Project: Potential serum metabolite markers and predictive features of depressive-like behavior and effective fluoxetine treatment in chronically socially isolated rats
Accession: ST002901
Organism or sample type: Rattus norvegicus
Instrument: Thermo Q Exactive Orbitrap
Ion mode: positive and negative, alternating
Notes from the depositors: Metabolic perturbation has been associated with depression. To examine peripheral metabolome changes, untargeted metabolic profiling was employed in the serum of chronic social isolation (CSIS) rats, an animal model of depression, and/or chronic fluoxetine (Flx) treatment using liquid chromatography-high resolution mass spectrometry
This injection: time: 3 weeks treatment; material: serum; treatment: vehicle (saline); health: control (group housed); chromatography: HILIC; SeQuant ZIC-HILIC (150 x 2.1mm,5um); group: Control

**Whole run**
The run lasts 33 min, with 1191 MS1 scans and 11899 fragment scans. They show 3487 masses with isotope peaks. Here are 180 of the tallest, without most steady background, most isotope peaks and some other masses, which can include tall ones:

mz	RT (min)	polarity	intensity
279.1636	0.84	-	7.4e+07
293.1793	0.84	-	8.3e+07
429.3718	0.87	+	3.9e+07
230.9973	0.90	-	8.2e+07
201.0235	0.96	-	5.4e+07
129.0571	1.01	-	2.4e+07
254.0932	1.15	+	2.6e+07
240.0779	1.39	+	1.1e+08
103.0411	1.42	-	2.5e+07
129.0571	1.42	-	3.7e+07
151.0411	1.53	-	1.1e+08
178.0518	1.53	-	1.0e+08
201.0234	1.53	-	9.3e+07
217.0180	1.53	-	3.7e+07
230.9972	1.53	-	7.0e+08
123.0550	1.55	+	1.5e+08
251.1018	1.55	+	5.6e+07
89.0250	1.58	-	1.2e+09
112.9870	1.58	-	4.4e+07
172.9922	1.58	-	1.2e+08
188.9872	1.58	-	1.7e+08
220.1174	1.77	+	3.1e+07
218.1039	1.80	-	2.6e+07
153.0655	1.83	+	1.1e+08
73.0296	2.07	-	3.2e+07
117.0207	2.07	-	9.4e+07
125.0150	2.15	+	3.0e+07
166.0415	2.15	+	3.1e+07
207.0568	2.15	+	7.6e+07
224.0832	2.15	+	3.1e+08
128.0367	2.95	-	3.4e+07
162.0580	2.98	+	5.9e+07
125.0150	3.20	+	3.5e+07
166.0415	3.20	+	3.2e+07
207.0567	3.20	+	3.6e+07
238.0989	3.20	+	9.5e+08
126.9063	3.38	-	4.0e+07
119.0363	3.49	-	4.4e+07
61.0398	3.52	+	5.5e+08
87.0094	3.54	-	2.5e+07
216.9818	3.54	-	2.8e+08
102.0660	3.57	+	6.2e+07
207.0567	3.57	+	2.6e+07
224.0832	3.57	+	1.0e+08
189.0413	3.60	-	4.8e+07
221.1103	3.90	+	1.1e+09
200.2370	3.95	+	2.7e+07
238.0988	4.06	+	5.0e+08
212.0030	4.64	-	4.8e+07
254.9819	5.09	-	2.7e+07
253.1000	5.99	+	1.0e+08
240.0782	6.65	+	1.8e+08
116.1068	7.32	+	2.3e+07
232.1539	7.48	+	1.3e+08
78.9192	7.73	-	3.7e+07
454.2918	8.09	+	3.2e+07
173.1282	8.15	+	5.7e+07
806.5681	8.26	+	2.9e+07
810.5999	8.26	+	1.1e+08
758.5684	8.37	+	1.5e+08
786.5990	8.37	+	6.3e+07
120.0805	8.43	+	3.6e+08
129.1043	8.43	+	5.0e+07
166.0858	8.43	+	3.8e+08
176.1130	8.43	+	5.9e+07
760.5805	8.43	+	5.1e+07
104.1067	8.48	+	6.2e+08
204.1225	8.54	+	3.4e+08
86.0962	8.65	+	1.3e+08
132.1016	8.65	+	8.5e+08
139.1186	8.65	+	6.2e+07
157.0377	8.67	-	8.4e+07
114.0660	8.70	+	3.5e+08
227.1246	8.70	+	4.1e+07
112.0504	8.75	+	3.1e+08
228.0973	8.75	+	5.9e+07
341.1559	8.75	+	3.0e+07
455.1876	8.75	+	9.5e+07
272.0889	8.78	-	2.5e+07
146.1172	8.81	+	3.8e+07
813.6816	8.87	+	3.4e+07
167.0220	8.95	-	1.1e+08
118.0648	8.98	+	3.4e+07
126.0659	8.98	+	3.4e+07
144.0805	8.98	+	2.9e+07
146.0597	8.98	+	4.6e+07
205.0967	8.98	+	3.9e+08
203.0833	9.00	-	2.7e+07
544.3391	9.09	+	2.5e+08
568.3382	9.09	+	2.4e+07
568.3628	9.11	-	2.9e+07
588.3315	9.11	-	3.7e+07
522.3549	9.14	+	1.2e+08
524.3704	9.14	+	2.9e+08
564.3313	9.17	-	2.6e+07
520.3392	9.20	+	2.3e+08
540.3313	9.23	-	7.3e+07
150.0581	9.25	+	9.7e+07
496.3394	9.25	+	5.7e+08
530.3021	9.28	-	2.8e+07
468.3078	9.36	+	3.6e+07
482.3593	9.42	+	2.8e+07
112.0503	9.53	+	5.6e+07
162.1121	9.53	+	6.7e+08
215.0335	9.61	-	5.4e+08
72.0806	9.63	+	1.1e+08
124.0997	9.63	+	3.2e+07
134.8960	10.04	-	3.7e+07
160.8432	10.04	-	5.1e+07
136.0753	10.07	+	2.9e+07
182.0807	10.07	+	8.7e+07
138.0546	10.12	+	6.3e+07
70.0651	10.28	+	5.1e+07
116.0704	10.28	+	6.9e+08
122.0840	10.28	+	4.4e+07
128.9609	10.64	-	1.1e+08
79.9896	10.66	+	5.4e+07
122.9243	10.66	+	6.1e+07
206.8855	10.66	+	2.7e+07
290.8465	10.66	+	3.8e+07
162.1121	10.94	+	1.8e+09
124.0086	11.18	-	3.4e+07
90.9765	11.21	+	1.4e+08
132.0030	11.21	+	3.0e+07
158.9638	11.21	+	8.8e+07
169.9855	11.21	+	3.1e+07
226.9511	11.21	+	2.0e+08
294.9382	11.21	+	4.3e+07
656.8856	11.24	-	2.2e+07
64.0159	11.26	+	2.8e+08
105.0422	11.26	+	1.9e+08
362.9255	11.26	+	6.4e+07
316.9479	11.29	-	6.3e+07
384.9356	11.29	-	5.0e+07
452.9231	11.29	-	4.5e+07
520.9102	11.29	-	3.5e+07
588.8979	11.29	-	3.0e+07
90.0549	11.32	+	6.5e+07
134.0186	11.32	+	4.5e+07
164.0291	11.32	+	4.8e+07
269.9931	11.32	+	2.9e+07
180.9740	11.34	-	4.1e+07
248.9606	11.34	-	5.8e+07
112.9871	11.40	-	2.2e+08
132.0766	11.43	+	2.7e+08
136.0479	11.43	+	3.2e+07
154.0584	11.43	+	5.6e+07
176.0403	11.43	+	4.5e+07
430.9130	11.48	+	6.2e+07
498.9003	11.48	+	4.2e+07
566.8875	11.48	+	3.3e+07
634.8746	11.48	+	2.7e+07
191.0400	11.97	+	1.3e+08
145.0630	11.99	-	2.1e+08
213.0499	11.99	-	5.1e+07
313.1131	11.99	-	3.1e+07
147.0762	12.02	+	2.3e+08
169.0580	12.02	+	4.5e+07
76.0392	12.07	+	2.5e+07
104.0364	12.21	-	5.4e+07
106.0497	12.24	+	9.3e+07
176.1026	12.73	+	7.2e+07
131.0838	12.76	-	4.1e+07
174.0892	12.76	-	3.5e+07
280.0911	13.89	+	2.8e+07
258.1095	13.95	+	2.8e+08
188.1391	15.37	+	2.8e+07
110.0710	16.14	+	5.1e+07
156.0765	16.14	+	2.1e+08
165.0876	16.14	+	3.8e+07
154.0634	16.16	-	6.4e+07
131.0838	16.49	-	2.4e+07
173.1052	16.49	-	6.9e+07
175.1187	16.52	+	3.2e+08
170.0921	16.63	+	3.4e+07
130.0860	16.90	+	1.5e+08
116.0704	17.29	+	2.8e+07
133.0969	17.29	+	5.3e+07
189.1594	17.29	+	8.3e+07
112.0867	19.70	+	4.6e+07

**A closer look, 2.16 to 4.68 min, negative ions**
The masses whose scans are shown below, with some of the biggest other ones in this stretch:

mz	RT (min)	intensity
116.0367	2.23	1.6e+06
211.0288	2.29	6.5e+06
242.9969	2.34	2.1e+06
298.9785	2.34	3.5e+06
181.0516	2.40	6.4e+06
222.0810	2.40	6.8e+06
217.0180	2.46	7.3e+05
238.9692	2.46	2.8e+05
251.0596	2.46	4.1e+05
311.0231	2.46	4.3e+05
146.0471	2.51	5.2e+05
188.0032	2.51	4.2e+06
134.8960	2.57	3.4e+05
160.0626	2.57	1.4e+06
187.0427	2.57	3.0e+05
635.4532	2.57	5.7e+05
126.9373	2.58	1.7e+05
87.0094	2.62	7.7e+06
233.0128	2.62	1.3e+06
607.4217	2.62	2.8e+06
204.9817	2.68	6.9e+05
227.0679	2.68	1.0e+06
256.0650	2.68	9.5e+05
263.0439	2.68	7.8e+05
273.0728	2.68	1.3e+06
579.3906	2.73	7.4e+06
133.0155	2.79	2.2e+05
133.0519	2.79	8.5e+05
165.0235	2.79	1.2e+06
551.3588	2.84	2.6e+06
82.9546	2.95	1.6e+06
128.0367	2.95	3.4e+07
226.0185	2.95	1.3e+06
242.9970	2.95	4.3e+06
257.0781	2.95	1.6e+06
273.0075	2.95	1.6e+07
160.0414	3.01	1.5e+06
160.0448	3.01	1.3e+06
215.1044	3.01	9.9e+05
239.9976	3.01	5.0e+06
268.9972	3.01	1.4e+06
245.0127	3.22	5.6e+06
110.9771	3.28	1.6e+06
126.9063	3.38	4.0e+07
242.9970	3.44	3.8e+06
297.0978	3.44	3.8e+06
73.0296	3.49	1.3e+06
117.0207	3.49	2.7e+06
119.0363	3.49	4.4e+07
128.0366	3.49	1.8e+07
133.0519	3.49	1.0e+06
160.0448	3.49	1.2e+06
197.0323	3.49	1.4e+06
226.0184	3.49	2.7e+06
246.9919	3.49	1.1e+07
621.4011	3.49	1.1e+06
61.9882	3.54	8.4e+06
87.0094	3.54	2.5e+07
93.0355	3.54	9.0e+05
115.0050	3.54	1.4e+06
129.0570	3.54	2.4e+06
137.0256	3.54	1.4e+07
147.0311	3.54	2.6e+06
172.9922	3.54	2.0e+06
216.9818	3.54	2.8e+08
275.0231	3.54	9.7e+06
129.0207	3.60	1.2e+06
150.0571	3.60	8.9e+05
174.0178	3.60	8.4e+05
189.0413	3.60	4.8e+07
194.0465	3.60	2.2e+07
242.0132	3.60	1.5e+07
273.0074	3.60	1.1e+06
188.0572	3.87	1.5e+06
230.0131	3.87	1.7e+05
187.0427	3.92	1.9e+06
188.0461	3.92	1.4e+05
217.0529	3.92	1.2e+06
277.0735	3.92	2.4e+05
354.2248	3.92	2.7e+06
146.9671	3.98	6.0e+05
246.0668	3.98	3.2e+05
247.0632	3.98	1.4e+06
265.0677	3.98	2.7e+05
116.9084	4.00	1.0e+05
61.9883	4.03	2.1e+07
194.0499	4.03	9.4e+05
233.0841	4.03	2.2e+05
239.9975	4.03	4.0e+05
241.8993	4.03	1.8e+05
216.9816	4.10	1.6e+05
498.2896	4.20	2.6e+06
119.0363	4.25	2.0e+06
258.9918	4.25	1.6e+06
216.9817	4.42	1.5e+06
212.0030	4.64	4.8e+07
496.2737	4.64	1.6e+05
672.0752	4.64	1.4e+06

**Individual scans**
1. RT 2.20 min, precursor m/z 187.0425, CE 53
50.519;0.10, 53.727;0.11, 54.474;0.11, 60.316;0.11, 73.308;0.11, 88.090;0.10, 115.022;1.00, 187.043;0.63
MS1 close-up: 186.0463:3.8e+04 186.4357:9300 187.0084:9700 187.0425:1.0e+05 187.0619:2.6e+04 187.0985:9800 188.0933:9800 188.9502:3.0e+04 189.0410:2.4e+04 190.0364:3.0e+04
Likely formula C8H12O3S ([M-H]-, ion C8H11O3S-). A better scan would help confirm this. Estimated probability 0.74.
Fragment ions: 115.022 = C5H7OS-; 187.043 = C8H11O3S- (precursor)

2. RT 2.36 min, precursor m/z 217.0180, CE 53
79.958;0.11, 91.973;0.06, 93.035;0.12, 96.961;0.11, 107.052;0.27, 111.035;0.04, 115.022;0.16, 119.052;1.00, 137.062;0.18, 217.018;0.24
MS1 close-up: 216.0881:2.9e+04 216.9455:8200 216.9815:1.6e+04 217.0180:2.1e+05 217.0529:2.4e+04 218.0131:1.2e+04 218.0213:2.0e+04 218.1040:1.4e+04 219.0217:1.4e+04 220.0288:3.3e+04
Best ion formula, uncertain: C8H9O5S-.

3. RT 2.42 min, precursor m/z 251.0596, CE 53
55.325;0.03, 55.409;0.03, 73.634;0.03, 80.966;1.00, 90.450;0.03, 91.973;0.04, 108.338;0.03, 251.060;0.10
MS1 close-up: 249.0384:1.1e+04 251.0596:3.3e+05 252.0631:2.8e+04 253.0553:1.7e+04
Likely formula C9H16O6S ([M-H]-, ion C9H15O6S-). A better scan would help confirm this. Estimated probability 0.92.
Fragment ions: 80.966 = HO3S-; 251.060 = C9H15O6S- (precursor)

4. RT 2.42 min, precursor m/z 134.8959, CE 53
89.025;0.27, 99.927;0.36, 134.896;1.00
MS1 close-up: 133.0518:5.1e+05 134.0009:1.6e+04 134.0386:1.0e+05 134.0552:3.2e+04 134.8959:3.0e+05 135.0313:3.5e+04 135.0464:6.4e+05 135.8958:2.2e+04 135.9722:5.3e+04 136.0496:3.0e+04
Likely inorganic or metal-containing ion. A better scan would help confirm this. Estimated probability 0.78. The spectrum may be mixed.

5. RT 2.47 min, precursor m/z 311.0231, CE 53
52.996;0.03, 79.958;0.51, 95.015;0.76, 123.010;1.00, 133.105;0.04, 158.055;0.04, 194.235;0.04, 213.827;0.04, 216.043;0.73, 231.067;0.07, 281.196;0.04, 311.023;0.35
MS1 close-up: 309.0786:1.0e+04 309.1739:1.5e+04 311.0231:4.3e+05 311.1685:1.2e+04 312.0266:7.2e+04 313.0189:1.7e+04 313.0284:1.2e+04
Best ion formula, uncertain: C13H11O7S-. Estimated probability 0.77.
Fragment ions: 95.015 = C5H3O2-; 216.043 = C12H8O4-•; 231.067 = C13H11O4-; 311.023 = C13H11O7S- (precursor)

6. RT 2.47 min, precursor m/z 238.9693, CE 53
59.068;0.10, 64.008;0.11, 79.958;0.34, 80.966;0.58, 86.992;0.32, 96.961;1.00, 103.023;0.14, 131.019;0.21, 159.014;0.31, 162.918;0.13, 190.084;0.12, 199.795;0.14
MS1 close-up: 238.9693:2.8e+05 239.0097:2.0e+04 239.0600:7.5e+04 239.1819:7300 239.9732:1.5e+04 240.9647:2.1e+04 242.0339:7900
Likely formula C6H8O6S2 ([M-H]-, ion C6H7O6S2-). A better scan would help confirm this. Estimated probability 0.85.
Fragment ions: 80.966 = HO3S-; 86.992 = C3H3OS-; 96.961 = HO4S-; 103.023 = C4H7OS-; 131.019 = C5H7O2S-; 159.014 = C6H7O3S-

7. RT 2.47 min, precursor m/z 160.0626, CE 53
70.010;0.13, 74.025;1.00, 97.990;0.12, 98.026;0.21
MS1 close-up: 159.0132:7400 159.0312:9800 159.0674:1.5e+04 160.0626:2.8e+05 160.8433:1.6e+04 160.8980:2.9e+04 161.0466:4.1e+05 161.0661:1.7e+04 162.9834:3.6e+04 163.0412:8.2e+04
Best ion formula, uncertain: C7H6N5-. Much of the strong signal is not assigned to this ion.

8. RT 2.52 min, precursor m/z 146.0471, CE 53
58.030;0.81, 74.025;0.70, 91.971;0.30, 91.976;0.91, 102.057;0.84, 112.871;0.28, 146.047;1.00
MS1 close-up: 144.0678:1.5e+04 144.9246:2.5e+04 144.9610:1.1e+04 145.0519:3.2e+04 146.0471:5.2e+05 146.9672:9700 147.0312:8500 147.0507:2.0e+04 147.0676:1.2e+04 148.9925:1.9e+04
Best ion formula, uncertain: C5H8NO4-. Estimated probability 0.80.
Fragment ions: 58.030 = C2H4NO-; 74.025 = C2H4NO2-; 102.057 = C4H8NO2-; 146.047 = C5H8NO4- (precursor)
Chance of each structure for C5H9NO4 [M-H]-: 13% glutamic acid, NC(CCC(=O)O)C(=O)O; 4% 2-amino-4-hydroxy-3-oxopentanoic acid, CC(O)C(=O)C(N)C(=O)O; 83% none of these

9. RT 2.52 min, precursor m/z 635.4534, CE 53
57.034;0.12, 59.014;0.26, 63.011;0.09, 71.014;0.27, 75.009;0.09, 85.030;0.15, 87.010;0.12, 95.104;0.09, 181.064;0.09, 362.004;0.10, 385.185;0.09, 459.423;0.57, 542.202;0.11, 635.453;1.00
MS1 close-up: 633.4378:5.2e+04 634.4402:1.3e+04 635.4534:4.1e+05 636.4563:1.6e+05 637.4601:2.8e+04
Likely formula C37H64O8 ([M-H]-, ion C37H63O8-). Estimated probability 0.82.
Fragment ions: 57.034 = C3H5O-; 59.014 = C2H3O2-; 71.014 = C3H3O2-; 75.009 = C2H3O3-; 85.030 = C4H5O2-; 87.010 = C3H3O3-; 459.423 = C31H55O2-; 635.453 = C37H63O8- (precursor)
Chance of each structure for C37H64O8 [M-H]-: 22% CCCCCCCCCCCCCCCCCCCCCCCCCc1cc(O)cc(OC2OC(C(=O)O)C(O)C(O)C2O)c1 (in silico); 78% none of these

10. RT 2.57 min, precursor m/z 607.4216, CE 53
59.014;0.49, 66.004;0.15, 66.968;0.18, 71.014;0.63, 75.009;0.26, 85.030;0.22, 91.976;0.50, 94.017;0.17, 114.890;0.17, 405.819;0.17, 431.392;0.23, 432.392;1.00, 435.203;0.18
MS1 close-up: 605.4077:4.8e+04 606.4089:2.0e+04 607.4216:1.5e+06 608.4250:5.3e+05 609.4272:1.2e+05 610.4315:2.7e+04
Likely formula C35H60O8 ([M-H]-, ion C35H59O8-). A better scan would help confirm this. Estimated probability 0.83.
Fragment ions: 59.014 = C2H3O2-; 71.014 = C3H3O2-; 75.009 = C2H3O3-; 85.030 = C4H5O2-; 431.392 = C29H51O2-
Chance of each structure for C35H60O8 [M-H]-: 15% CCCCCCCCCCCCCCCCCCCCCCCc1cc(O)cc(OC2OC(C(=O)O)C(O)C(O)C2O)c1 (in silico); 85% none of these

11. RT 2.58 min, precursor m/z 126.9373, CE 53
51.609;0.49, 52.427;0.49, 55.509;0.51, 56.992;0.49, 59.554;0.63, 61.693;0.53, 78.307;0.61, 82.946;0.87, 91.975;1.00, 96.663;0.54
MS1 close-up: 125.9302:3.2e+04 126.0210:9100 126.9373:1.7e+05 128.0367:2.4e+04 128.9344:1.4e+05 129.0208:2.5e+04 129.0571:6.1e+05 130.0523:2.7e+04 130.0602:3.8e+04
Likely inorganic or metal-containing ion. A better scan would help confirm this. Estimated probability 0.78.

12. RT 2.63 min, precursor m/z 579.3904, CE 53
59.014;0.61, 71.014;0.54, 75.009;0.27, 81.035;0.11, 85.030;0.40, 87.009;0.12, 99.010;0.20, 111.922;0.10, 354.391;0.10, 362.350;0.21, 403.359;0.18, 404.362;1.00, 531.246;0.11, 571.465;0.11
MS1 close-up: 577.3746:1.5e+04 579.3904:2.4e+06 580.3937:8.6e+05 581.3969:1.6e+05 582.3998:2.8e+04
Best ion formula, uncertain: C33H55O8-. Estimated probability 0.57.
Fragment ions: 59.014 = C2H3O2-; 71.014 = C3H3O2-; 75.009 = C2H3O3-; 81.035 = C5H5O-; 85.030 = C4H5O2-; 87.009 = C3H3O3-; 99.010 = C4H3O3-; 403.359 = C27H47O2-
Chance of each structure for C33H56O8 [M-H]-: 13% CCCCCCCCCCCCCCCCCCCCCc1cc(O)cc(OC2OC(C(=O)O)C(O)C(O)C2O)c1 (in silico); 87% none of these

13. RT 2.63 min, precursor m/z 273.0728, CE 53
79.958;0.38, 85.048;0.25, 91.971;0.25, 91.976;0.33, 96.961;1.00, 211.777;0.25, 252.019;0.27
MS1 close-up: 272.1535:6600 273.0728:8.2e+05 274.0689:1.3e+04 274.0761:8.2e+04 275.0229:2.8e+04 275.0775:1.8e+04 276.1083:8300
Ion formula C10H13N2O7-; adduct and structure open. Another ion of the same compound would help confirm this. Much of the strong signal is not assigned to this ion.

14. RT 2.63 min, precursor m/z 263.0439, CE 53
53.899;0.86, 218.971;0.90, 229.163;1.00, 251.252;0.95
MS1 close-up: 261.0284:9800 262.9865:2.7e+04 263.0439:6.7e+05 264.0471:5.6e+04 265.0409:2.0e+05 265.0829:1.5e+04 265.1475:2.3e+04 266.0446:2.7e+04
Comes out with scan 13, and the two masses fit one molecule, C9H12N2O5, as [M+HCOO]- there and [M+Cl]- here. So this ion is probably C9H12ClN2O5-.

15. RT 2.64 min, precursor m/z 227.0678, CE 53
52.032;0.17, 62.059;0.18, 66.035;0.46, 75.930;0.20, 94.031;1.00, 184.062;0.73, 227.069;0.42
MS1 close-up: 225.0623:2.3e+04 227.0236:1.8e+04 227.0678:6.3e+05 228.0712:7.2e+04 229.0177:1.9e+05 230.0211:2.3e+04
Elutes with scan 13, and together they fit one molecule, C9H12N2O5, as [M+HCOO]- there and [M-H]- here. The ion is then C9H11N2O5-.
Fragment ions: 66.035 = C4H4N-; 94.031 = C5H4NO-; 184.062 = C8H10NO4-; 227.069 = C9H11N2O5- (precursor)
Chance of each structure for C9H12N2O5 [M-H]-: 13% deoxyuridine, O=c1ccn(C2CC(O)C(CO)O2)c(=O)[nH]1; 4% O=c1ccn(C2COC(CO)C2O)c(=O)[nH]1; 83% none of these

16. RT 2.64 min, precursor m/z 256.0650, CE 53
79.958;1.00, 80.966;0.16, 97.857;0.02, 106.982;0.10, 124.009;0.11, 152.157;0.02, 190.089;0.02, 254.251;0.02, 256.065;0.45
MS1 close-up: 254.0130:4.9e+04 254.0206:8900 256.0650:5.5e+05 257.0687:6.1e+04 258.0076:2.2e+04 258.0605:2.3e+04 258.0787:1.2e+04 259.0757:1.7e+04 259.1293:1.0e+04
Probably not a sample metabolite as such: calcium adduct ion, CaC13H14NO2-. Estimated probability 0.59.

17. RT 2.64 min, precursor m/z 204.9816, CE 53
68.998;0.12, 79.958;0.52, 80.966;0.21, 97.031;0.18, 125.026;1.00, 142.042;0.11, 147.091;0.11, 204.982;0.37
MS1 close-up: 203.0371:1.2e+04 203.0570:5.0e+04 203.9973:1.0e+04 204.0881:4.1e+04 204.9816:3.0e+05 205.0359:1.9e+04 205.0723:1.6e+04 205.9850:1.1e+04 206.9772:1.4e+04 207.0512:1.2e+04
Best ion formula, uncertain: C6H5O6S-.

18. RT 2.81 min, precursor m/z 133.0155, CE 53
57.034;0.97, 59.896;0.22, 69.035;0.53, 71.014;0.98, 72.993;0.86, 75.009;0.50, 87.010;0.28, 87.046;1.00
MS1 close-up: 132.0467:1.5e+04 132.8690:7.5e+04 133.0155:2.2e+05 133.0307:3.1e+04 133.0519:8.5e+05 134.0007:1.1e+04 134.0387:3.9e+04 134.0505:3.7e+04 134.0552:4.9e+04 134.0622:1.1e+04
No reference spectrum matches. Formula: undetermined. The spectrum may be mixed.

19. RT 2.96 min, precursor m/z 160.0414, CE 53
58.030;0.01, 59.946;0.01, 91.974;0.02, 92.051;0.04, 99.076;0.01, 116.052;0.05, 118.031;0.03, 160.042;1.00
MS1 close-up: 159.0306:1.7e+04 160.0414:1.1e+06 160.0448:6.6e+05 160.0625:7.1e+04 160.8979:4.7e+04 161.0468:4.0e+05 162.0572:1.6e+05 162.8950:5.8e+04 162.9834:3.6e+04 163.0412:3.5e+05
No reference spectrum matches. Formula: undetermined. Losses from the precursor: C2H2O to 118.031, CO2 to 116.052.

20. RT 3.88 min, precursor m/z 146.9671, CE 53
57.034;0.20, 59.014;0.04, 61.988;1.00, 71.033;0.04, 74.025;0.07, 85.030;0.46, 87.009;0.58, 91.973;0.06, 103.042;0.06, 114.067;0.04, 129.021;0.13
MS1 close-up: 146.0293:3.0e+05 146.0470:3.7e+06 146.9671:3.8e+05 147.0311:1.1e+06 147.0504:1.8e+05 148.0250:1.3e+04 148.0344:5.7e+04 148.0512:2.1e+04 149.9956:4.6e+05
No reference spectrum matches. Formula: undetermined. The spectrum may be mixed.

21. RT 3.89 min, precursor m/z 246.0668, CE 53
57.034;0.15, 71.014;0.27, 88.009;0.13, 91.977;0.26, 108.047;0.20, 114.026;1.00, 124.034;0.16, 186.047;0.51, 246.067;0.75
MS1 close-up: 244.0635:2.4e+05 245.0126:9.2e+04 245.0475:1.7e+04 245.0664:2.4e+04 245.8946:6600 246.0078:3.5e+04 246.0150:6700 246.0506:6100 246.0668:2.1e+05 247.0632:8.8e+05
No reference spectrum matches. Formula: undetermined. Losses from the precursor: C2H4O2 to 186.047, C5H8O4 to 114.026.

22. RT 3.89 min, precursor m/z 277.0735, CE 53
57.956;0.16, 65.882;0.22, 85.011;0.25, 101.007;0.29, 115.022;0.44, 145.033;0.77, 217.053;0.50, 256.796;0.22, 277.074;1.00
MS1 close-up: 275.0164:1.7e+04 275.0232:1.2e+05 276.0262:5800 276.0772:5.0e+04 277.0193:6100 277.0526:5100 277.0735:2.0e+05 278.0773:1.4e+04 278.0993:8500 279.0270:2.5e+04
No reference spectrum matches. Formula: undetermined. Losses from the precursor: C2H4O2 to 217.053, C5H8O4 to 145.033, C6H10O5 to 115.022.

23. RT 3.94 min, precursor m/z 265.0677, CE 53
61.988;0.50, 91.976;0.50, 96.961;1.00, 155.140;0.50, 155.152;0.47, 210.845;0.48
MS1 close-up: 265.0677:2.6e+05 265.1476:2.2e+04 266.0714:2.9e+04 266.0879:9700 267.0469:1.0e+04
Best ion formula, uncertain: C8H13N2O8-. A better scan would help confirm this. Much of the strong signal is not assigned to this ion.

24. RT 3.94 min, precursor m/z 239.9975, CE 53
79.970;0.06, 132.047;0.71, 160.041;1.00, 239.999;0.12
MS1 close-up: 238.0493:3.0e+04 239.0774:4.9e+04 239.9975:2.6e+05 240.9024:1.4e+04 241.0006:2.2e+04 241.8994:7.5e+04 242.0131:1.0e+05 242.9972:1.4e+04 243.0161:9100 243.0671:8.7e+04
Best ion formula, uncertain: C9H6NO5S-. A better scan would help confirm this. Estimated probability 0.73.
Fragment ions: 132.047 = C8H6NO-; 160.041 = C9H6NO2-; 239.999 = C9H6NO5S- (precursor)

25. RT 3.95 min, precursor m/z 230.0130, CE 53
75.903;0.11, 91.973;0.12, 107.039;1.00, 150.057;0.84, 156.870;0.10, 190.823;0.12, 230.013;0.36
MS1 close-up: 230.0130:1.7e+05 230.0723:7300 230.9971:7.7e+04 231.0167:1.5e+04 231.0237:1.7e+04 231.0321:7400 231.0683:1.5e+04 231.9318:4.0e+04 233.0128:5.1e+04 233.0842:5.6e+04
Paracetamol sulfate, CC(=O)Nc1ccc(OS(=O)(=O)O)cc1; C8H9NO5S, [M-H]-. No standard was run.

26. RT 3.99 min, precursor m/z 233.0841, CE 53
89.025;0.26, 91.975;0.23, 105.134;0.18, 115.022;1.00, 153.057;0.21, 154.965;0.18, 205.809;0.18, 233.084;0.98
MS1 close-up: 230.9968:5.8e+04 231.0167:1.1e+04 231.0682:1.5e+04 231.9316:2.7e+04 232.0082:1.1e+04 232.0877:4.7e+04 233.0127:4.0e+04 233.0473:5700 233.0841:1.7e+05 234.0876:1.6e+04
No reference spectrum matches. Candidate ion formulas, none certain: C10H17O4S- 0.14.

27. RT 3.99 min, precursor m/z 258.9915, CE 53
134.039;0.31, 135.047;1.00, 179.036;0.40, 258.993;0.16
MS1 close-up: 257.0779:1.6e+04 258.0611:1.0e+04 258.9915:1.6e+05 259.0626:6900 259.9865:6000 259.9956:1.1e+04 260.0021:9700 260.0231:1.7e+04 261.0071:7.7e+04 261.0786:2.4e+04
Best ion formula, uncertain: C9H7O7S-. The call may need more than this one scan. Much of the strong signal is not assigned to this ion.

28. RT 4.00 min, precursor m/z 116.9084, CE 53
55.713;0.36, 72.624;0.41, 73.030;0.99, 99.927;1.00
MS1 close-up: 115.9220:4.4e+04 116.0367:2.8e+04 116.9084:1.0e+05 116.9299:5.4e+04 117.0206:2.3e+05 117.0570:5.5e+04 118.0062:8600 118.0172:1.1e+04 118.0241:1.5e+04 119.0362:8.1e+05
Likely inorganic or metal-containing ion. A better scan would help confirm this. Estimated probability 0.78. The spectrum may be mixed.

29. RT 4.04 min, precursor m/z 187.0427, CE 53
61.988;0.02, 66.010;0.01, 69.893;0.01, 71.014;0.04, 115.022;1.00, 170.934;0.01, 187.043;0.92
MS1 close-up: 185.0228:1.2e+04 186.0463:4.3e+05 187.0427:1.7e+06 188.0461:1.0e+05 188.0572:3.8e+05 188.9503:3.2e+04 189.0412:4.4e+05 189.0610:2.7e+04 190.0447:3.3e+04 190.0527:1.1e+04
Likely formula C8H12O3S ([M-H]-, ion C8H11O3S-). A better scan would help confirm this. Estimated probability 0.74.
Fragment ions: 71.014 = C3H3O2-; 115.022 = C5H7OS-; 187.043 = C8H11O3S- (precursor)

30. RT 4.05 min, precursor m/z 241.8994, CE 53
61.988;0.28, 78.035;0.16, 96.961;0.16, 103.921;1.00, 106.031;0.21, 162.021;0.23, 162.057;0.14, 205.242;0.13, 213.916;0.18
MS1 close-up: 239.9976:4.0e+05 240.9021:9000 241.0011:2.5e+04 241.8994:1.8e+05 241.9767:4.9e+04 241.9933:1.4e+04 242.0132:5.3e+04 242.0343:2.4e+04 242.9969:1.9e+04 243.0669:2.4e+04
Likely inorganic or metal-containing ion. A better scan would help confirm this. Estimated probability 0.78.

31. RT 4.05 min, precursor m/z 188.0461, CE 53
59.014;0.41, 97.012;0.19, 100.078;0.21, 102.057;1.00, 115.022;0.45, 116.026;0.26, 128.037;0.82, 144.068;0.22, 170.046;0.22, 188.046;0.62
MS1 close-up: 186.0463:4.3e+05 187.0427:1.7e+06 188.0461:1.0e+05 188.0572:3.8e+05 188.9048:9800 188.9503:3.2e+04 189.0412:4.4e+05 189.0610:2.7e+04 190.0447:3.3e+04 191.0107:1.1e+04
Best ion formula, uncertain: C8H11O3S-. The selected precursor is its M+1 isotope peak. The spectrum may be mixed.

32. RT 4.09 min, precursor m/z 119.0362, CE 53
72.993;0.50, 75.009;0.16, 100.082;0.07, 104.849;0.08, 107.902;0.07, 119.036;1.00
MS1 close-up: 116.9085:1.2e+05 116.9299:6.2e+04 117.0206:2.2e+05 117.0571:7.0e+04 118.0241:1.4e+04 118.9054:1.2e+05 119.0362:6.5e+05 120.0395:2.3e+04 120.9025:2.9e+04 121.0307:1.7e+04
Best ion formula, uncertain: C5H3N4-.

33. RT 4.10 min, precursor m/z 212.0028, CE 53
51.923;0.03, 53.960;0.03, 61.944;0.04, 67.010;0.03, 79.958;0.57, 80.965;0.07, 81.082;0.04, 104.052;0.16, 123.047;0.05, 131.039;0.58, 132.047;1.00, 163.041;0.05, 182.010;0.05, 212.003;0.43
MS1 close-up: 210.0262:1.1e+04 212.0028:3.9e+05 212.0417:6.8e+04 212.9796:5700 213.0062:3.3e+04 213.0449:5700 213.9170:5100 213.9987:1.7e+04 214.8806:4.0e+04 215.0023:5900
Best ion formula, uncertain: C8H6NO4S-. A better scan would help confirm this. Estimated probability 0.66.
Fragment ions: 80.965 = HO3S-; 104.052 = C7H6N-; 131.039 = C8H5NO-•; 132.047 = C8H6NO-; 212.003 = C8H6NO4S- (precursor)

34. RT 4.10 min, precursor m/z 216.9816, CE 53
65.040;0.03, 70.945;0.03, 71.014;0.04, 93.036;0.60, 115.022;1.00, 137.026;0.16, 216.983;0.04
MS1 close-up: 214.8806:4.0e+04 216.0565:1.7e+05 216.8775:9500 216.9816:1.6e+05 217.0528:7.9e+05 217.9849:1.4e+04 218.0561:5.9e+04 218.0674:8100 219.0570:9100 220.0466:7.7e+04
Best ion formula, uncertain: C7H5O6S-. The spectrum may be mixed.

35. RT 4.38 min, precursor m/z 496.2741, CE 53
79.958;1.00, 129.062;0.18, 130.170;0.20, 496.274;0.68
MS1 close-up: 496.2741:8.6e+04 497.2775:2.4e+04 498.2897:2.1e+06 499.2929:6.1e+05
Best ion formula, uncertain: C26H42NO6S-. A better scan would help confirm this. Estimated probability 0.74.

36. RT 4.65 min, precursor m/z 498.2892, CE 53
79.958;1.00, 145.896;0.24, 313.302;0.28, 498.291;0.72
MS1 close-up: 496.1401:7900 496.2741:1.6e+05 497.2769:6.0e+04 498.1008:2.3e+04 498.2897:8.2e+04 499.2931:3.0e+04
Best ion formula, uncertain: C26H44NO6S-. Estimated probability 0.58.

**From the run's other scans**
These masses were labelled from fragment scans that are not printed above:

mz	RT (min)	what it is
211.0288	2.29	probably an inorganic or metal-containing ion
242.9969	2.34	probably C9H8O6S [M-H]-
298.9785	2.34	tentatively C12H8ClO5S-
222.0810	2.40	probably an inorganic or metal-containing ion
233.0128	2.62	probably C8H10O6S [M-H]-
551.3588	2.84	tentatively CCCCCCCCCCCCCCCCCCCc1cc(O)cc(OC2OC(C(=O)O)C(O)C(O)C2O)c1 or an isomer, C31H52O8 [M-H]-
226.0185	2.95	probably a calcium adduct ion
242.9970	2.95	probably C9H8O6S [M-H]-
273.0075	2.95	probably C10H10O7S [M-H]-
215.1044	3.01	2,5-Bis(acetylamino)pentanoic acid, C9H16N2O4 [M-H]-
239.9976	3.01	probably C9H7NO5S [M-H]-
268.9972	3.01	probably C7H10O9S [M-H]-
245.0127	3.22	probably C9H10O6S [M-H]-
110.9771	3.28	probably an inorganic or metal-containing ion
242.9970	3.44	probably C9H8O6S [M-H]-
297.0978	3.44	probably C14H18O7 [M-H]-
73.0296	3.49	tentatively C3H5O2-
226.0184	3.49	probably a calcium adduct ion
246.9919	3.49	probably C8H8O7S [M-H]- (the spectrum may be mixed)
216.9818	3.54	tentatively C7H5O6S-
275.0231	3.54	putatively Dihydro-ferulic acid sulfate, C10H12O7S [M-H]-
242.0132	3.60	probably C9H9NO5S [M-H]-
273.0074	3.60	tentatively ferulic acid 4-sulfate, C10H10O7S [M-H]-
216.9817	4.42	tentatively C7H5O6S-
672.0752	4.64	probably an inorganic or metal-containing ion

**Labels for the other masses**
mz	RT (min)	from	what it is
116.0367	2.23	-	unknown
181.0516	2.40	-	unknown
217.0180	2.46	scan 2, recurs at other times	tentatively C8H9O5S- (perhaps background, or a peak's tail)
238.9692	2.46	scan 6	probably C6H8O6S2 [M-H]-
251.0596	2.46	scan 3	probably C9H16O6S [M-H]-
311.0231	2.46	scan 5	tentatively C13H11O7S-
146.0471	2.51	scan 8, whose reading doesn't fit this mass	unknown
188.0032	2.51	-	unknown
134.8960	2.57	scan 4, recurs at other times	probably an inorganic or metal-containing ion (perhaps background, or a peak's tail)
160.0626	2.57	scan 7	tentatively C7H6N5- (the spectrum may be mixed)
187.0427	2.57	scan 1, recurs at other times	probably C8H12O3S [M-H]- (perhaps background, or a peak's tail)
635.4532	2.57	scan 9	probably C37H64O8 [M-H]-
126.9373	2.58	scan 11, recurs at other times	probably an inorganic or metal-containing ion (perhaps background, or a peak's tail)
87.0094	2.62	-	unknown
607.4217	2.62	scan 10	probably C35H60O8 [M-H]-
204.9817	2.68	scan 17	tentatively C6H5O6S-
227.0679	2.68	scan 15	probably C9H12N2O5 [M-H]-
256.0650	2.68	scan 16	probably a calcium adduct ion
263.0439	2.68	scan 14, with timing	probably [M+Cl]- of the molecule that gives 227.0679 (C9H12N2O5)
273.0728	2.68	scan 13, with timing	probably [M+HCOO]- of the molecule that gives 227.0679 (C9H12N2O5)
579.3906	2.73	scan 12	tentatively C33H55O8-
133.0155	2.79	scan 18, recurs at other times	unknown (perhaps background, or a peak's tail)
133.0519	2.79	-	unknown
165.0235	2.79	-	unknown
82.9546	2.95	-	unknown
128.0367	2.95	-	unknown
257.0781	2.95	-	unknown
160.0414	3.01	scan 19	unknown
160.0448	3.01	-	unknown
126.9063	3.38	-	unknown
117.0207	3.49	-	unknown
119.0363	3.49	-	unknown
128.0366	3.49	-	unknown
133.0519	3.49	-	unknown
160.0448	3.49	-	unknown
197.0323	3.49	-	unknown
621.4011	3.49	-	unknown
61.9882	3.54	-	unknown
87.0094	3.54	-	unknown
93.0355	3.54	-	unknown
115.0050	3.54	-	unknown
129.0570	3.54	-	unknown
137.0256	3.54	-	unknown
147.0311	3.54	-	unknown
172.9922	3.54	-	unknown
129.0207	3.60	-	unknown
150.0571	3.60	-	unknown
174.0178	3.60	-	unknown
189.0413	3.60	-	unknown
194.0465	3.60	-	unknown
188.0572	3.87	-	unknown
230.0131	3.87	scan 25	likely Paracetamol sulfate, C8H9NO5S [M-H]-
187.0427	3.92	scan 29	probably C8H12O3S [M-H]-
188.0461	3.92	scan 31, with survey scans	probably an isotope peak of 187.0427
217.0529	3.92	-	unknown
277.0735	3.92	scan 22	unknown
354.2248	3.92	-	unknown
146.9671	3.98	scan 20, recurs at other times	unknown (perhaps background, or a peak's tail)
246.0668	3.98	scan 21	unknown
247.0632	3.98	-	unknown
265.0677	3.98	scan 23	tentatively C8H13N2O8- (the spectrum may be mixed)
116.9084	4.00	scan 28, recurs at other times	probably an inorganic or metal-containing ion (perhaps background, or a peak's tail)
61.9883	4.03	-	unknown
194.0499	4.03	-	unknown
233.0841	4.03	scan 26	unknown
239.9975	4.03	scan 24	tentatively C9H6NO5S-
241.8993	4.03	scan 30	probably an inorganic or metal-containing ion
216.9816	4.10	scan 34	tentatively C7H5O6S- (the spectrum may be mixed)
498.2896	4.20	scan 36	tentatively C26H44NO6S-
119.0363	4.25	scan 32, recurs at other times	tentatively C5H3N4- (perhaps background, or a peak's tail)
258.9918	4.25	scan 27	tentatively C9H7O7S- (the spectrum may be mixed)
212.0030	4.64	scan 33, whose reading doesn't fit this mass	unknown
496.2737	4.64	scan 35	tentatively C26H42NO6S-

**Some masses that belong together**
- At 2.68 min, 3 masses probably come from one molecule, C9H12N2O5: 227.0679 [M-H]-, 273.0728 [M+HCOO]- and 263.0439 [M+Cl]-.